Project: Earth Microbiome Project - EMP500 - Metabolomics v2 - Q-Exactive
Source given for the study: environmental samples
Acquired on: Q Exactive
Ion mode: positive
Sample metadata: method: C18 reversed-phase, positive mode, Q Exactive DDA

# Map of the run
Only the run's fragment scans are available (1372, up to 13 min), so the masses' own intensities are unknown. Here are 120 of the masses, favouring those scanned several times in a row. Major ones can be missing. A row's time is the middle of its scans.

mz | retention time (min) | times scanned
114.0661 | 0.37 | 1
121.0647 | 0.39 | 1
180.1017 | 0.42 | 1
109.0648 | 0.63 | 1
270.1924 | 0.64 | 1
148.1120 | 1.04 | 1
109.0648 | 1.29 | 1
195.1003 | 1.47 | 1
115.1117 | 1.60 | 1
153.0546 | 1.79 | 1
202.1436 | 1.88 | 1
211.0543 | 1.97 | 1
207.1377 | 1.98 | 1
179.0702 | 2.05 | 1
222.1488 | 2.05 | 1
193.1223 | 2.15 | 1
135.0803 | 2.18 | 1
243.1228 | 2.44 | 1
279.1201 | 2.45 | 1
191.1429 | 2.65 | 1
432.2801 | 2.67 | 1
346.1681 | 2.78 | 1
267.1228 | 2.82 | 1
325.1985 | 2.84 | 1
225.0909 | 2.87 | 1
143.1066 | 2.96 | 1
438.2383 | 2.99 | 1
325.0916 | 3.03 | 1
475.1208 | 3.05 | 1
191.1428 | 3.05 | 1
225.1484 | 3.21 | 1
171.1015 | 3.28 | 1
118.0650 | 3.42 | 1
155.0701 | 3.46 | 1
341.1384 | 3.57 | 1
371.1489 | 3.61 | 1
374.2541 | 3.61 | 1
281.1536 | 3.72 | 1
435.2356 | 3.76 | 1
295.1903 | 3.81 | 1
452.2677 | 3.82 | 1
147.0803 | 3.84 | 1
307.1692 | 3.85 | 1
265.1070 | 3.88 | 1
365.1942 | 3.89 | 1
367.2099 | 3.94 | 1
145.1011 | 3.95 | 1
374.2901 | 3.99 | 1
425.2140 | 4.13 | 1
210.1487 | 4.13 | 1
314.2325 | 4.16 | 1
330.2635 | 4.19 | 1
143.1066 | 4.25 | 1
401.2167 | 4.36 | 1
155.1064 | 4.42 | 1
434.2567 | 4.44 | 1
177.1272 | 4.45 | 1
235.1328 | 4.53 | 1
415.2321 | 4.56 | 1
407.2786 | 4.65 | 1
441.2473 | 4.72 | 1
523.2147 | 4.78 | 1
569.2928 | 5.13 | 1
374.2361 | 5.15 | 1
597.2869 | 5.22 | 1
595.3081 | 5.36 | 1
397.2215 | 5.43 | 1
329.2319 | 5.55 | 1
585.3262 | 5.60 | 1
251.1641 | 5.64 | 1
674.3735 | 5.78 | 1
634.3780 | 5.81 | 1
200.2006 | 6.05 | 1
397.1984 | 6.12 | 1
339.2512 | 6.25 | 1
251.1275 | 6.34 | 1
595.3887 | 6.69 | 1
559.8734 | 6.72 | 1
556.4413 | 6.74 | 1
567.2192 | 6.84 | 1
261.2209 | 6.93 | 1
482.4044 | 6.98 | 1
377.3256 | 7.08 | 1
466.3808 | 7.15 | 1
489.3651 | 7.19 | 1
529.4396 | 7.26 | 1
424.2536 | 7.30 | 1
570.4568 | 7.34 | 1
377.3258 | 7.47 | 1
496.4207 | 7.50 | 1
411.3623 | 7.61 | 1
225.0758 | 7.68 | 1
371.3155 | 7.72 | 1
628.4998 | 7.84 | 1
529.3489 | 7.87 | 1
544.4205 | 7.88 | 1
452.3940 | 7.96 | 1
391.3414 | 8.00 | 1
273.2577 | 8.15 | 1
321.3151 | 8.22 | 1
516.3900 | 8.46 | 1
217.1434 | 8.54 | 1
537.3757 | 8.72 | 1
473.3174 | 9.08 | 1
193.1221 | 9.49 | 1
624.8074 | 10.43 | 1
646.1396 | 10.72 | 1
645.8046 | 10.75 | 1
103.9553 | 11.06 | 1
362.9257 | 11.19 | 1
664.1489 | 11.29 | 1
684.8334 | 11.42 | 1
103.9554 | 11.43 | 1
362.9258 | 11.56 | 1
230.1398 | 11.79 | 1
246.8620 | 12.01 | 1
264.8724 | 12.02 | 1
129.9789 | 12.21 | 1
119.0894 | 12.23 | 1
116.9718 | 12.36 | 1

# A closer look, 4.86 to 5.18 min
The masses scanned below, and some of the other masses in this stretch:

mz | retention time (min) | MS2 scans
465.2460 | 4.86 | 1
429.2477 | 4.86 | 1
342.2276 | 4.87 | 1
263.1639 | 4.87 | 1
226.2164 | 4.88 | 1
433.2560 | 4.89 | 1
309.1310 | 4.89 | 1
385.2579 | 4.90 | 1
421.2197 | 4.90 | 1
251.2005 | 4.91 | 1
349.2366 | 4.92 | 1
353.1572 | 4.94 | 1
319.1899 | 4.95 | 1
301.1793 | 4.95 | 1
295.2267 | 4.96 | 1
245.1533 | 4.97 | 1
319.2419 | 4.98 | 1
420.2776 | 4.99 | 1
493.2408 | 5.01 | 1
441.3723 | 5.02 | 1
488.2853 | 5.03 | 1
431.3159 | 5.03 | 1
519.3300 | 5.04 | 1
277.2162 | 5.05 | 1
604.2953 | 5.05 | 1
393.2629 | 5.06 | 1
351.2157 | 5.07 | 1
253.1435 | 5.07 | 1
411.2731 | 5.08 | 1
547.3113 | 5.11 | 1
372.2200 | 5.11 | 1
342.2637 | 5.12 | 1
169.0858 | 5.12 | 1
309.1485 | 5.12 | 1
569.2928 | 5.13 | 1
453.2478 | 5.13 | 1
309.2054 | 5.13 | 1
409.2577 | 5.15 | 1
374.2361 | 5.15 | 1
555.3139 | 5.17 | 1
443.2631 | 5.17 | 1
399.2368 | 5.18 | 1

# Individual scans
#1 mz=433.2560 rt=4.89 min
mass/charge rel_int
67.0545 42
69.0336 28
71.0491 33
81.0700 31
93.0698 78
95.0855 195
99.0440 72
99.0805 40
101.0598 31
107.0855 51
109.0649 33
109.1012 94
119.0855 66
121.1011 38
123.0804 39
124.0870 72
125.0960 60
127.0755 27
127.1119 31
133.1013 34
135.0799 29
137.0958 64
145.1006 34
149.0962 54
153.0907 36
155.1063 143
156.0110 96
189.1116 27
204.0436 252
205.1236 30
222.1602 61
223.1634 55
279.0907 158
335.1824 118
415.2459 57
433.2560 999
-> Ion formula probably C23H38NaO6+. This ion alone may not settle the call. Estimated probability 0.64.
Assigned peaks: 67.0545 = C5H7+; 69.0336 = C4H5O+; 71.0491 = C4H7O+; 81.0700 = C6H9+; 93.0698 = C7H9+; 95.0855 = C7H11+; 99.0440 = C5H7O2+; 99.0805 = C6H11O+; 101.0598 = C5H9O2+; 107.0855 = C8H11+; 109.0649 = C7H9O+; 109.1012 = C8H13+; 119.0855 = C9H11+; 121.1011 = C9H13+; 123.0804 = C8H11O+; 125.0960 = C8H13O+; 127.0755 = C7H11O2+; 127.1119 = C8H15O+; 133.1013 = C10H13+; 135.0799 = C9H11O+; 137.0958 = C9H13O+; 145.1006 = C11H13+; 149.0962 = C10H13O+; 153.0907 = C9H13O2+; 155.1063 = C9H15O2+; 189.1116 = C9H17O4+; 335.1824 = C17H28NaO5+ (C6H10O lost); 415.2459 = C23H36NaO5+ (H2O lost); 433.2560 = precursor

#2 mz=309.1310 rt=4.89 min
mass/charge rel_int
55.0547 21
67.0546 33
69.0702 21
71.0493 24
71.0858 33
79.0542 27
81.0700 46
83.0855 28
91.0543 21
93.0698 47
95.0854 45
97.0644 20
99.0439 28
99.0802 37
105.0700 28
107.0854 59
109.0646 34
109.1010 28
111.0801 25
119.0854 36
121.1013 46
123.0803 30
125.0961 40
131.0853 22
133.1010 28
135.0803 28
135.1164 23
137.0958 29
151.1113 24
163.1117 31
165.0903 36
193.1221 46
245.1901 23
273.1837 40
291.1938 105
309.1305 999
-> Ion formula probably C14H22NaO6+. Estimated probability 0.56.
Assigned peaks: 55.0547 = C4H7+; 67.0546 = C5H7+; 69.0702 = C5H9+; 71.0493 = C4H7O+; 71.0858 = C5H11+; 79.0542 = C6H7+; 81.0700 = C6H9+; 83.0855 = C6H11+; 91.0543 = C7H7+; 93.0698 = C7H9+; 95.0854 = C7H11+; 97.0644 = C6H9O+; 99.0439 = C5H7O2+; 99.0802 = C6H11O+; 105.0700 = C8H9+; 107.0854 = C8H11+; 109.0646 = C7H9O+; 109.1010 = C8H13+; 111.0801 = C7H11O+; 119.0854 = C9H11+; 121.1013 = C9H13+; 123.0803 = C8H11O+; 125.0961 = C8H13O+; 131.0853 = C10H11+; 133.1010 = C10H13+; 135.0803 = C9H11O+; 135.1164 = C10H15+; 137.0958 = C9H13O+; 151.1113 = C10H15O+; 163.1117 = C11H15O+; 165.0903 = C10H13O2+; 193.1221 = C12H17O2+; 309.1305 = precursor

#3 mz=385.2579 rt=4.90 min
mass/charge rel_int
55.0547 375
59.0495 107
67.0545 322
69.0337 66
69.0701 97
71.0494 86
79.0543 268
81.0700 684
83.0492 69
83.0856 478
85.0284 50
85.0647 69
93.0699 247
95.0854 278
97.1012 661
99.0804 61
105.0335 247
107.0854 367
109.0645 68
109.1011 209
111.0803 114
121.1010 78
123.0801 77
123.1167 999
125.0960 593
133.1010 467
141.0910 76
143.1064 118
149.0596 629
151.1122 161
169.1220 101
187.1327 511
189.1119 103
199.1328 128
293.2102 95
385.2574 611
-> Ion formula probably C21H37O6+. Estimated probability 0.81.
Assigned peaks: 55.0547 = C4H7+; 59.0495 = C3H7O+; 67.0545 = C5H7+; 69.0337 = C4H5O+; 69.0701 = C5H9+; 71.0494 = C4H7O+; 79.0543 = C6H7+; 81.0700 = C6H9+; 83.0492 = C5H7O+; 83.0856 = C6H11+; 85.0284 = C4H5O2+; 85.0647 = C5H9O+; 93.0699 = C7H9+; 95.0854 = C7H11+; 97.1012 = C7H13+; 99.0804 = C6H11O+; 105.0335 = C7H5O+; 107.0854 = C8H11+; 109.0645 = C7H9O+; 109.1011 = C8H13+; 111.0803 = C7H11O+; 121.1010 = C9H13+; 123.0801 = C8H11O+; 123.1167 = C9H15+; 125.0960 = C8H13O+; 133.1010 = C10H13+; 141.0910 = C8H13O2+; 143.1064 = C8H15O2+; 149.0596 = C9H9O2+; 151.1122 = C10H15O+; 169.1220 = C10H17O2+; 187.1327 = C10H19O3+; 189.1119 = C9H17O4+; 199.1328 = C11H19O3+; 293.2102 = C18H29O3+ (C3H8O3 lost); 385.2574 = precursor

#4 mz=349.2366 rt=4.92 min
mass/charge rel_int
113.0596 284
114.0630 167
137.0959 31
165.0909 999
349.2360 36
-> [M+H]+ of C21H32O4; best candidate, uncertain: 7'-Carboxy-alpha-chromanol, Cc1c(C)c2c(c(C)c1O)CCC(C)(CCCC(C)CCC(=O)O)O2. Estimated probability 0.67.
Assigned peaks: 113.0596 = C6H9O2+; 165.0909 = C10H13O2+; 349.2360 = precursor
Chance of each structure for C21H32O4 [M+H]+: 67% 7'-Carboxy-alpha-chromanol, Cc1c(C)c2c(c(C)c1O)CCC(C)(CCCC(C)CCC(=O)O)O2; 33% none of these

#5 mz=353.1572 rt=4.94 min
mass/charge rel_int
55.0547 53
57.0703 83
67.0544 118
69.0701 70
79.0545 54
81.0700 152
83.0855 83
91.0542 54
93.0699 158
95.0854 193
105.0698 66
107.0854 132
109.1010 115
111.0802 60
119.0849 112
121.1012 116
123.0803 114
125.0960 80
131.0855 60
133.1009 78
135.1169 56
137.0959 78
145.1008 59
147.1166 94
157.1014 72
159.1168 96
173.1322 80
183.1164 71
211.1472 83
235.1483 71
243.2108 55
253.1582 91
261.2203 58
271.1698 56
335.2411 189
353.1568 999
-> Likely formula C16H26O7 ([M+Na]+, ion C16H26NaO7+). Estimated probability 0.71.
Assigned peaks: 55.0547 = C4H7+; 57.0703 = C4H9+; 67.0544 = C5H7+; 69.0701 = C5H9+; 79.0545 = C6H7+; 81.0700 = C6H9+; 83.0855 = C6H11+; 91.0542 = C7H7+; 93.0699 = C7H9+; 95.0854 = C7H11+; 105.0698 = C8H9+; 107.0854 = C8H11+; 109.1010 = C8H13+; 111.0802 = C7H11O+; 119.0849 = C9H11+; 121.1012 = C9H13+; 123.0803 = C8H11O+; 125.0960 = C8H13O+; 131.0855 = C10H11+; 133.1009 = C10H13+; 135.1169 = C10H15+; 137.0959 = C9H13O+; 145.1008 = C11H13+; 147.1166 = C11H15+; 157.1014 = C12H13+; 159.1168 = C12H15+; 173.1322 = C13H17+; 183.1164 = C14H15+; 353.1568 = precursor

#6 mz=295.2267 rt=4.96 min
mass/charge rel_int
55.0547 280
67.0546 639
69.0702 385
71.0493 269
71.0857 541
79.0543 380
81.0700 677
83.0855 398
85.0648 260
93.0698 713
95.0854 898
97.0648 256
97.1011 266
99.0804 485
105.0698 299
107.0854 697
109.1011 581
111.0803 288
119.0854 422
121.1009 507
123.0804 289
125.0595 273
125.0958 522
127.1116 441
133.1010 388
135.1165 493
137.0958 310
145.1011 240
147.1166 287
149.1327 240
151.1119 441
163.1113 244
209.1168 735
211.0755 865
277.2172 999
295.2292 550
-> Mass differences fit H2O to 277.2172. Fragments with one fitting formula: 163.1113 C11H15O+, 151.1119 C10H15O+, 149.1327 C11H17+, 147.1166 C11H15+, 137.0958 C9H13O+, 135.1165 C10H15+, 133.1010 C10H13+, 127.1116 C8H15O+, 125.0958 C8H13O+, 125.0595 C7H9O2+, 123.0804 C8H11O+, 121.1009 C9H13+, 119.0854 C9H11+, 111.0803 C7H11O+, 109.1011 C8H13+, 107.0854 C8H11+, 105.0698 C8H9+, 99.0804 C6H11O+, 97.1011 C7H13+, 97.0648 C6H9O+, 95.0854 C7H11+, 93.0698 C7H9+, 85.0648 C5H9O+, 83.0855 C6H11+, 81.0700 C6H9+, 79.0543 C6H7+, 71.0857 C5H11+, 71.0493 C4H7O+, 69.0702 C5H9+, 67.0546 C5H7+. No confident formula. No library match.

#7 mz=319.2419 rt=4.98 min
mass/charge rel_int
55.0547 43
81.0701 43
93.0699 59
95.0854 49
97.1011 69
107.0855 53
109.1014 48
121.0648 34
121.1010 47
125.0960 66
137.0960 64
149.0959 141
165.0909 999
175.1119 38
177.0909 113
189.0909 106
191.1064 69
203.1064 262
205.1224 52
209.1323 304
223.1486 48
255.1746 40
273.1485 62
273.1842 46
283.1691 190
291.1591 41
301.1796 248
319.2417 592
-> Ion formula probably C24H31+. This ion alone may not settle the call. Much of the strong signal is not assigned to this ion.

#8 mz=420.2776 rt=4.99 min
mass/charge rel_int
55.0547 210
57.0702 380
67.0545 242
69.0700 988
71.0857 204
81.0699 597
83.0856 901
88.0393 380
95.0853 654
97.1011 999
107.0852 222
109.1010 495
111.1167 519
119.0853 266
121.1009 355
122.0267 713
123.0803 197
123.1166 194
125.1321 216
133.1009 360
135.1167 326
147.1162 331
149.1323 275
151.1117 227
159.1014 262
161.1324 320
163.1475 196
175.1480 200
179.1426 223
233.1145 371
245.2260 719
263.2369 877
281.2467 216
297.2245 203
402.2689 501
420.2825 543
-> Formula candidates: C21H42NO5S+ 0.72; C24H39ClN3O+ 0.26. The first would be C21H41NO5S as [M+H]+. Under C21H42NO5S+: peaks explained: 297.2245 C18H33OS+, 281.2467 C18H33O2+, 263.2369 C18H31O+, 245.2260 C18H29+, 179.1426 C12H19O+, 175.1480 C13H19+, 163.1475 C12H19+, 161.1324 C12H17+, 159.1014 C8H15O3+, 151.1117 C10H15O+, 149.1323 C11H17+, 147.1162 C11H15+, 135.1167 C10H15+, 133.1009 C10H13+, 125.1321 C9H17+, 123.1166 C9H15+, 123.0803 C8H11O+, 122.0267 C3H8NO2S+, 121.1009 C9H13+, 119.0853 C9H11+, 111.1167 C8H15+, 109.1010 C8H13+, 107.0852 C8H11+, 97.1011 C7H13+, 95.0853 C7H11+, 88.0393 C3H6NO2+, 83.0856 C6H11+, 81.0699 C6H9+, 71.0857 C5H11+, 69.0700 C5H9+, 67.0545 C5H7+, 57.0702 C4H9+, 55.0547 C4H7+. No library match. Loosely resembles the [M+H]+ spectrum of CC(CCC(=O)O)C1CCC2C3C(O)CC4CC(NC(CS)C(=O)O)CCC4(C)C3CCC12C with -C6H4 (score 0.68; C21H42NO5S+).

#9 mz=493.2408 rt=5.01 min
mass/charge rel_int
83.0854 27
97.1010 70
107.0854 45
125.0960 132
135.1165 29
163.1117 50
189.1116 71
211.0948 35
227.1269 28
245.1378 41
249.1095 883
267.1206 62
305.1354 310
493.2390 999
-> Likely formula C24H38O9 ([M+Na]+, ion C24H38NaO9+). Estimated probability 0.85.
Assigned peaks: 97.1010 = C7H13+; 107.0854 = C8H11+; 125.0960 = C8H13O+; 163.1117 = C11H15O+; 189.1116 = C9H17O4+; 245.1378 = C12H21O5+; 249.1095 = C12H18NaO4+; 267.1206 = C12H20NaO5+; 305.1354 = C15H22NaO5+; 493.2390 = precursor

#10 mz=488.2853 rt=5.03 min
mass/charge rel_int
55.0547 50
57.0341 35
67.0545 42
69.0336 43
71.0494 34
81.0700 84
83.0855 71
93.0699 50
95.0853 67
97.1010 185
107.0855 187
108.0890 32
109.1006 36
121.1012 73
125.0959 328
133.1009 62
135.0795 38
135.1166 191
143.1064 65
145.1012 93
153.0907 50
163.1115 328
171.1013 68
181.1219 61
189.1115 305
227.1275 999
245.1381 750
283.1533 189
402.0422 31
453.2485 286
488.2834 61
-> Comes out with scan 9, and together they fit one molecule, C24H38O9, as [M+Na]+ there and [M+NH4]+ here. So this ion is probably C24H42NO9+.
Assigned peaks: 55.0547 = C4H7+; 67.0545 = C5H7+; 69.0336 = C4H5O+; 81.0700 = C6H9+; 83.0855 = C6H11+; 93.0699 = C7H9+; 95.0853 = C7H11+; 97.1010 = C7H13+; 107.0855 = C8H11+; 121.1012 = C9H13+; 125.0959 = C8H13O+; 133.1009 = C10H13+; 135.1166 = C10H15+; 143.1064 = C8H15O2+; 145.1012 = C11H13+; 153.0907 = C9H13O2+; 163.1115 = C11H15O+; 171.1013 = C9H15O3+; 181.1219 = C11H17O2+; 189.1115 = C9H17O4+; 227.1275 = C12H19O4+; 245.1381 = C12H21O5+; 283.1533 = C15H23O5+; 453.2485 = C24H37O8+ (H2O + NH3 lost); 488.2834 = precursor

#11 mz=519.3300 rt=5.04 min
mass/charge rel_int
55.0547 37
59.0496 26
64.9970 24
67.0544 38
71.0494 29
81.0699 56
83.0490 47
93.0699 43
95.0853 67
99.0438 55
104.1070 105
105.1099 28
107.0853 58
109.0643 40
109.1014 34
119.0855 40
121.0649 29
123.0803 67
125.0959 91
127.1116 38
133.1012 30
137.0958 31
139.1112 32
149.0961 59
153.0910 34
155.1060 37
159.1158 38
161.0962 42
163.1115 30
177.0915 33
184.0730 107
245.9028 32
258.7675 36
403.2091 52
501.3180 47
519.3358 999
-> Fragments with one fitting formula: 163.1115 C11H15O+, 153.0910 C9H13O2+, 149.0961 C10H13O+, 139.1112 C9H15O+, 137.0958 C9H13O+, 133.1012 C10H13+, 127.1116 C8H15O+, 125.0959 C8H13O+, 123.0803 C8H11O+, 121.0649 C8H9O+, 119.0855 C9H11+, 109.1014 C8H13+, 109.0643 C7H9O+, 107.0853 C8H11+, 104.1070 C5H14NO+, 99.0438 C5H7O2+, 95.0853 C7H11+, 93.0699 C7H9+, 83.0490 C5H7O+, 81.0699 C6H9+, 71.0494 C4H7O+, 67.0544 C5H7+. Often a marker: 104.1070 (choline); isomers are possible. No confident formula. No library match.

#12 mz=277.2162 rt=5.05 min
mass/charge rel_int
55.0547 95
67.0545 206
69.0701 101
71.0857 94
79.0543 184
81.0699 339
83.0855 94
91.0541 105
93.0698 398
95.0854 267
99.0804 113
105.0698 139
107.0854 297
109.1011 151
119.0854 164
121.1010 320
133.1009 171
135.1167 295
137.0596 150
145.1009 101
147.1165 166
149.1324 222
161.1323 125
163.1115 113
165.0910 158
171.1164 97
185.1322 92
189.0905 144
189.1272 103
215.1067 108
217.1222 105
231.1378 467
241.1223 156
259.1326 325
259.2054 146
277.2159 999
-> Ion formula C18H29O2+; adduct and structure open. Estimated probability 1.00.
Assigned peaks: 55.0547 = C4H7+; 67.0545 = C5H7+; 69.0701 = C5H9+; 71.0857 = C5H11+; 79.0543 = C6H7+; 81.0699 = C6H9+; 83.0855 = C6H11+; 91.0541 = C7H7+; 93.0698 = C7H9+; 95.0854 = C7H11+; 99.0804 = C6H11O+; 105.0698 = C8H9+; 107.0854 = C8H11+; 109.1011 = C8H13+; 119.0854 = C9H11+; 121.1010 = C9H13+; 133.1009 = C10H13+; 135.1167 = C10H15+; 137.0596 = C8H9O2+; 145.1009 = C11H13+; 147.1165 = C11H15+; 149.1324 = C11H17+; 161.1323 = C12H17+; 163.1115 = C11H15O+; 165.0910 = C10H13O2+; 189.1272 = C13H17O+ (C5H12O lost); 259.2054 = C18H27O+ (H2O lost); 277.2159 = precursor

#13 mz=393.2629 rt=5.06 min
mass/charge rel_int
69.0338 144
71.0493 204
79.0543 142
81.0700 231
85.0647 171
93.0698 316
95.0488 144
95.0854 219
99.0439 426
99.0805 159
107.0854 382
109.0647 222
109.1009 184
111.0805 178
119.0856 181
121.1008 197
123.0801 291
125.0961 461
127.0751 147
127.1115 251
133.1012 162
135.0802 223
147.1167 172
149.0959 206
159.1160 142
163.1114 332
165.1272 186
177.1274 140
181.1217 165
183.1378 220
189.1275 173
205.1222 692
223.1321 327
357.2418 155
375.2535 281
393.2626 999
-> Ion formula C23H37O5+; adduct and structure open. This scan alone may not settle the call. Estimated probability 0.96.
Assigned peaks: 69.0338 = C4H5O+; 71.0493 = C4H7O+; 79.0543 = C6H7+; 81.0700 = C6H9+; 85.0647 = C5H9O+; 93.0698 = C7H9+; 95.0488 = C6H7O+; 95.0854 = C7H11+; 99.0439 = C5H7O2+; 99.0805 = C6H11O+; 107.0854 = C8H11+; 109.0647 = C7H9O+; 109.1009 = C8H13+; 111.0805 = C7H11O+; 119.0856 = C9H11+; 121.1008 = C9H13+; 123.0801 = C8H11O+; 125.0961 = C8H13O+; 127.0751 = C7H11O2+; 127.1115 = C8H15O+; 133.1012 = C10H13+; 135.0802 = C9H11O+; 147.1167 = C11H15+; 149.0959 = C10H13O+; 159.1160 = C12H15+; 163.1114 = C11H15O+; 165.1272 = C11H17O+; 177.1274 = C12H17O+; 181.1217 = C11H17O2+; 183.1378 = C11H19O2+; 189.1275 = C13H17O+; 205.1222 = C13H17O2+; 223.1321 = C13H19O3+; 357.2418 = C23H33O3+ (2 H2O lost); 375.2535 = C23H35O4+ (H2O lost); 393.2626 = precursor

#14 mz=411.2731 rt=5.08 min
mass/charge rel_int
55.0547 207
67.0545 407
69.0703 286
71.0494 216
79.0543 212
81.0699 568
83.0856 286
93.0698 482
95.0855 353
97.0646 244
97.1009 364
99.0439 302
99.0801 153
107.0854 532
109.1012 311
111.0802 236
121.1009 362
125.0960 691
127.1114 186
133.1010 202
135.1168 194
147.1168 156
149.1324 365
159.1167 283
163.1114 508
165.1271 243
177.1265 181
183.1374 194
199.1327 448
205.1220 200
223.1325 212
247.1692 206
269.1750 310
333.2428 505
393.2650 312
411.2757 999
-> Likely formula C23H38O6 ([M+H]+, ion C23H39O6+). Estimated probability 0.75.
Assigned peaks: 55.0547 = C4H7+; 67.0545 = C5H7+; 69.0703 = C5H9+; 71.0494 = C4H7O+; 79.0543 = C6H7+; 81.0699 = C6H9+; 83.0856 = C6H11+; 93.0698 = C7H9+; 95.0855 = C7H11+; 97.0646 = C6H9O+; 97.1009 = C7H13+; 99.0439 = C5H7O2+; 99.0801 = C6H11O+; 107.0854 = C8H11+; 109.1012 = C8H13+; 111.0802 = C7H11O+; 121.1009 = C9H13+; 125.0960 = C8H13O+; 127.1114 = C8H15O+; 133.1010 = C10H13+; 135.1168 = C10H15+; 147.1168 = C11H15+; 149.1324 = C11H17+; 159.1167 = C12H15+; 163.1114 = C11H15O+; 165.1271 = C11H17O+; 177.1265 = C12H17O+; 183.1374 = C11H19O2+; 199.1327 = C11H19O3+; 205.1220 = C13H17O2+; 223.1325 = C13H19O3+; 247.1692 = C16H23O2+; 269.1750 = C15H25O4+; 333.2428 = C21H33O3+ (C2H6O3 lost); 411.2757 = precursor

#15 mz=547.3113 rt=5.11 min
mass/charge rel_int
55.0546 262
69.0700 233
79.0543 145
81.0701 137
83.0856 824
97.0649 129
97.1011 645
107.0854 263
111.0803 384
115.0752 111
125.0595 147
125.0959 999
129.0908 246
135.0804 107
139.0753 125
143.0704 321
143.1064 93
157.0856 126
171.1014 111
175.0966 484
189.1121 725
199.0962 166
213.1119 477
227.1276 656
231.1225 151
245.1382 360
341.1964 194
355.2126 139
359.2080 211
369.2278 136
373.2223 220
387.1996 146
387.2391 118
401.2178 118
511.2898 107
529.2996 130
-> Ion formula probably C27H47O11+.
Assigned peaks: 55.0546 = C4H7+; 69.0700 = C5H9+; 79.0543 = C6H7+; 81.0701 = C6H9+; 83.0856 = C6H11+; 97.0649 = C6H9O+; 97.1011 = C7H13+; 107.0854 = C8H11+; 111.0803 = C7H11O+; 115.0752 = C6H11O2+; 125.0595 = C7H9O2+; 125.0959 = C8H13O+; 129.0908 = C7H13O2+; 135.0804 = C9H11O+; 139.0753 = C8H11O2+; 143.0704 = C7H11O3+; 143.1064 = C8H15O2+; 157.0856 = C8H13O3+; 171.1014 = C9H15O3+; 175.0966 = C8H15O4+; 189.1121 = C9H17O4+; 199.0962 = C10H15O4+; 213.1119 = C11H17O4+; 227.1276 = C12H19O4+; 231.1225 = C11H19O5+; 245.1382 = C12H21O5+; 341.1964 = C18H29O6+; 369.2278 = C20H33O6+; 373.2223 = C19H33O7+; 401.2178 = C20H33O8+; 511.2898 = C27H43O9+ (2 H2O lost); 529.2996 = C27H45O10+ (H2O lost)

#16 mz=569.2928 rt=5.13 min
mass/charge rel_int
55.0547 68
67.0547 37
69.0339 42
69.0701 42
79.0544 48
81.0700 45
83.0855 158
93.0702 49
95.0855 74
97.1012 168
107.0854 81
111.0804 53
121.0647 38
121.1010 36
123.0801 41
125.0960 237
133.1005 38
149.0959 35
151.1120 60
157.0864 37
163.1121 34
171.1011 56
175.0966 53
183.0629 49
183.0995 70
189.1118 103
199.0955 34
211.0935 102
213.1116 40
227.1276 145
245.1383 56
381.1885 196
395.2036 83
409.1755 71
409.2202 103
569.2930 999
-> Ion formula probably C27H46NaO11+. Estimated probability 0.64.
Assigned peaks: 55.0547 = C4H7+; 67.0547 = C5H7+; 69.0339 = C4H5O+; 69.0701 = C5H9+; 79.0544 = C6H7+; 81.0700 = C6H9+; 83.0855 = C6H11+; 93.0702 = C7H9+; 95.0855 = C7H11+; 97.1012 = C7H13+; 107.0854 = C8H11+; 111.0804 = C7H11O+; 121.0647 = C8H9O+; 121.1010 = C9H13+; 123.0801 = C8H11O+; 125.0960 = C8H13O+; 133.1005 = C10H13+; 149.0959 = C10H13O+; 151.1120 = C10H15O+; 157.0864 = C8H13O3+; 163.1121 = C11H15O+; 171.1011 = C9H15O3+; 175.0966 = C8H15O4+; 183.0629 = C7H12NaO4+; 183.0995 = C8H16NaO3+; 189.1118 = C9H17O4+; 199.0955 = C10H15O4+; 211.0935 = C9H16NaO4+; 213.1116 = C11H17O4+; 227.1276 = C12H19O4+; 245.1383 = C12H21O5+; 381.1885 = C18H30NaO7+; 395.2036 = C19H32NaO7+; 409.2202 = C20H34NaO7+; 569.2930 = precursor

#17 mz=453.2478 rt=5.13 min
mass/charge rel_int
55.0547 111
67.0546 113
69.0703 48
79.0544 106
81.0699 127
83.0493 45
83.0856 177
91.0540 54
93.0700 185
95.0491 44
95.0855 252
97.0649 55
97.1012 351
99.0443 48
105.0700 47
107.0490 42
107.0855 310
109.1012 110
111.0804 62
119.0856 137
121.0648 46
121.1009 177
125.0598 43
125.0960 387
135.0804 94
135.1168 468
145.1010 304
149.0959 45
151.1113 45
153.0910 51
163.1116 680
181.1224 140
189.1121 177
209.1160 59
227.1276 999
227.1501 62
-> Ion formula probably C24H37O8+. This ion alone may not settle the call. Estimated probability 0.89.
Assigned peaks: 55.0547 = C4H7+; 67.0546 = C5H7+; 69.0703 = C5H9+; 79.0544 = C6H7+; 81.0699 = C6H9+; 83.0493 = C5H7O+; 83.0856 = C6H11+; 91.0540 = C7H7+; 93.0700 = C7H9+; 95.0491 = C6H7O+; 95.0855 = C7H11+; 97.0649 = C6H9O+; 97.1012 = C7H13+; 99.0443 = C5H7O2+; 105.0700 = C8H9+; 107.0490 = C7H7O+; 107.0855 = C8H11+; 109.1012 = C8H13+; 111.0804 = C7H11O+; 119.0856 = C9H11+; 121.0648 = C8H9O+; 121.1009 = C9H13+; 125.0598 = C7H9O2+; 125.0960 = C8H13O+; 135.0804 = C9H11O+; 135.1168 = C10H15+; 145.1010 = C11H13+; 149.0959 = C10H13O+; 151.1113 = C10H15O+; 153.0910 = C9H13O2+; 163.1116 = C11H15O+; 181.1224 = C11H17O2+; 189.1121 = C9H17O4+; 227.1276 = C12H19O4+

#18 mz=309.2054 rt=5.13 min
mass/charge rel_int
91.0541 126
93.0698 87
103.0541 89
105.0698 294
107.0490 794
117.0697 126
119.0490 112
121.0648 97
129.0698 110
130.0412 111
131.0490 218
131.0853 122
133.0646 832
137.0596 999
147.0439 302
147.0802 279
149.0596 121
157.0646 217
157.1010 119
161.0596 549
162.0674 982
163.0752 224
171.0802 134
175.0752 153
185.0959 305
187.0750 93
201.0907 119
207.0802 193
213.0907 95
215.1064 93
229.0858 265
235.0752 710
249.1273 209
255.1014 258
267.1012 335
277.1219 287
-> Ion formula probably C18H29O4+. Estimated probability 0.79.
Assigned peaks: 91.0541 = C7H7+; 93.0698 = C7H9+; 103.0541 = C8H7+; 105.0698 = C8H9+; 107.0490 = C7H7O+; 117.0697 = C9H9+; 119.0490 = C8H7O+; 121.0648 = C8H9O+; 129.0698 = C10H9+; 130.0412 = C9H6O+•; 131.0490 = C9H7O+; 131.0853 = C10H11+; 133.0646 = C9H9O+; 137.0596 = C8H9O2+; 147.0439 = C9H7O2+; 147.0802 = C10H11O+; 149.0596 = C9H9O2+; 157.0646 = C11H9O+; 157.1010 = C12H13+; 161.0596 = C10H9O2+; 162.0674 = C10H10O2+•; 163.0752 = C10H11O2+

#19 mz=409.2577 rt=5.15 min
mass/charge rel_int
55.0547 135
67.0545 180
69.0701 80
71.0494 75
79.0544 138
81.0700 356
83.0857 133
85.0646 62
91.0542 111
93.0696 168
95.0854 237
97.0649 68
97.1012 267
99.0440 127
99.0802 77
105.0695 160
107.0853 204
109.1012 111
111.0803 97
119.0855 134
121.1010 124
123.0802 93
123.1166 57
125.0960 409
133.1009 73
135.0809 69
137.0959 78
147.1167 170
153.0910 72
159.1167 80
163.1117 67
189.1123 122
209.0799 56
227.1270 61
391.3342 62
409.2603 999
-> Fragments with one fitting formula: 163.1117 C11H15O+, 159.1167 C12H15+, 153.0910 C9H13O2+, 147.1167 C11H15+, 137.0959 C9H13O+, 133.1009 C10H13+, 125.0960 C8H13O+, 123.1166 C9H15+, 123.0802 C8H11O+, 121.1010 C9H13+, 119.0855 C9H11+, 111.0803 C7H11O+, 109.1012 C8H13+, 107.0853 C8H11+, 105.0695 C8H9+, 99.0802 C6H11O+, 99.0440 C5H7O2+, 97.1012 C7H13+, 97.0649 C6H9O+, 95.0854 C7H11+, 93.0696 C7H9+, 91.0542 C7H7+, 85.0646 C5H9O+, 83.0857 C6H11+, 81.0700 C6H9+, 79.0544 C6H7+, 71.0494 C4H7O+, 69.0701 C5H9+, 67.0545 C5H7+. Often a marker: 91.0542 (benzyl or tropylium); isomers are possible. No confident formula. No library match.

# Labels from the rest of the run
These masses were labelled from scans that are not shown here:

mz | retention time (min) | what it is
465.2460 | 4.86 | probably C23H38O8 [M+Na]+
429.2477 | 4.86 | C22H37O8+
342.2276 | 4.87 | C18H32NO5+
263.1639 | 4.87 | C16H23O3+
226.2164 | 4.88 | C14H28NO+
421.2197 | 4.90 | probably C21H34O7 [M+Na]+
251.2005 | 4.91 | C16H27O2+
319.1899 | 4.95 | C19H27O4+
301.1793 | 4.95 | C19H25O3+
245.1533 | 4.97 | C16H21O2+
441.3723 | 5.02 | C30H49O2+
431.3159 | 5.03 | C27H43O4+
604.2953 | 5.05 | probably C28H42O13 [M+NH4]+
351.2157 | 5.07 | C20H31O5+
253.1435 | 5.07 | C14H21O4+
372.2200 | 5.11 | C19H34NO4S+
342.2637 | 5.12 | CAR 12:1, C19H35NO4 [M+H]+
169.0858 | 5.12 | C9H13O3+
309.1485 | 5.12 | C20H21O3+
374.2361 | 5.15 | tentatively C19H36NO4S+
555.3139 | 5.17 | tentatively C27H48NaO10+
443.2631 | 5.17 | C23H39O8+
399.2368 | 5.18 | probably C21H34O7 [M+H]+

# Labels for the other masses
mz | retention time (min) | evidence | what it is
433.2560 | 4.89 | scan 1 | tentatively C23H38NaO6+
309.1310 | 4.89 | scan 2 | tentatively C14H22NaO6+
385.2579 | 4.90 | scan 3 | tentatively C21H37O6+
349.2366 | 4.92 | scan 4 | tentatively 7'-Carboxy-alpha-chromanol, C21H32O4 [M+H]+
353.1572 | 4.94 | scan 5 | probably C16H26O7 [M+Na]+
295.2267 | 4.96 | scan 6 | unlabelled
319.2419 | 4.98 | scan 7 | tentatively C24H31+ (the spectrum may be mixed)
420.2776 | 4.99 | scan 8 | unlabelled
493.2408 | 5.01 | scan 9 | probably C24H38O9 [M+Na]+
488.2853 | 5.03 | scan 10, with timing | probably [M+NH4]+ of the molecule that gives 493.2408 (C24H38O9)
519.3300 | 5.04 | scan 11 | unlabelled
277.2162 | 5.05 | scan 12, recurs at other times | C18H29O2+ (perhaps background, or a peak's tail)
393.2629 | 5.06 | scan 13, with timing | probably [M+H-H2O]+ of the molecule that gives 411.2731 (C23H38O6)
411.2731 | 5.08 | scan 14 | probably C23H38O6 [M+H]+
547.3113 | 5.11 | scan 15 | tentatively C27H47O11+
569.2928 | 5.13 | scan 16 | tentatively C27H46NaO11+
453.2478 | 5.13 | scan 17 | tentatively C24H37O8+
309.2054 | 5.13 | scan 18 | tentatively C18H29O4+
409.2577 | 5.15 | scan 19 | unlabelled

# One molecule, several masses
- At 5.01 min, 2 masses probably come from one molecule, C24H38O9: 493.2408 [M+Na]+ and 488.2853 [M+NH4]+.
- At 5.08 min, 2 masses probably come from one molecule, C23H38O6: 411.2731 [M+H]+ and 393.2629 [M+H-H2O]+.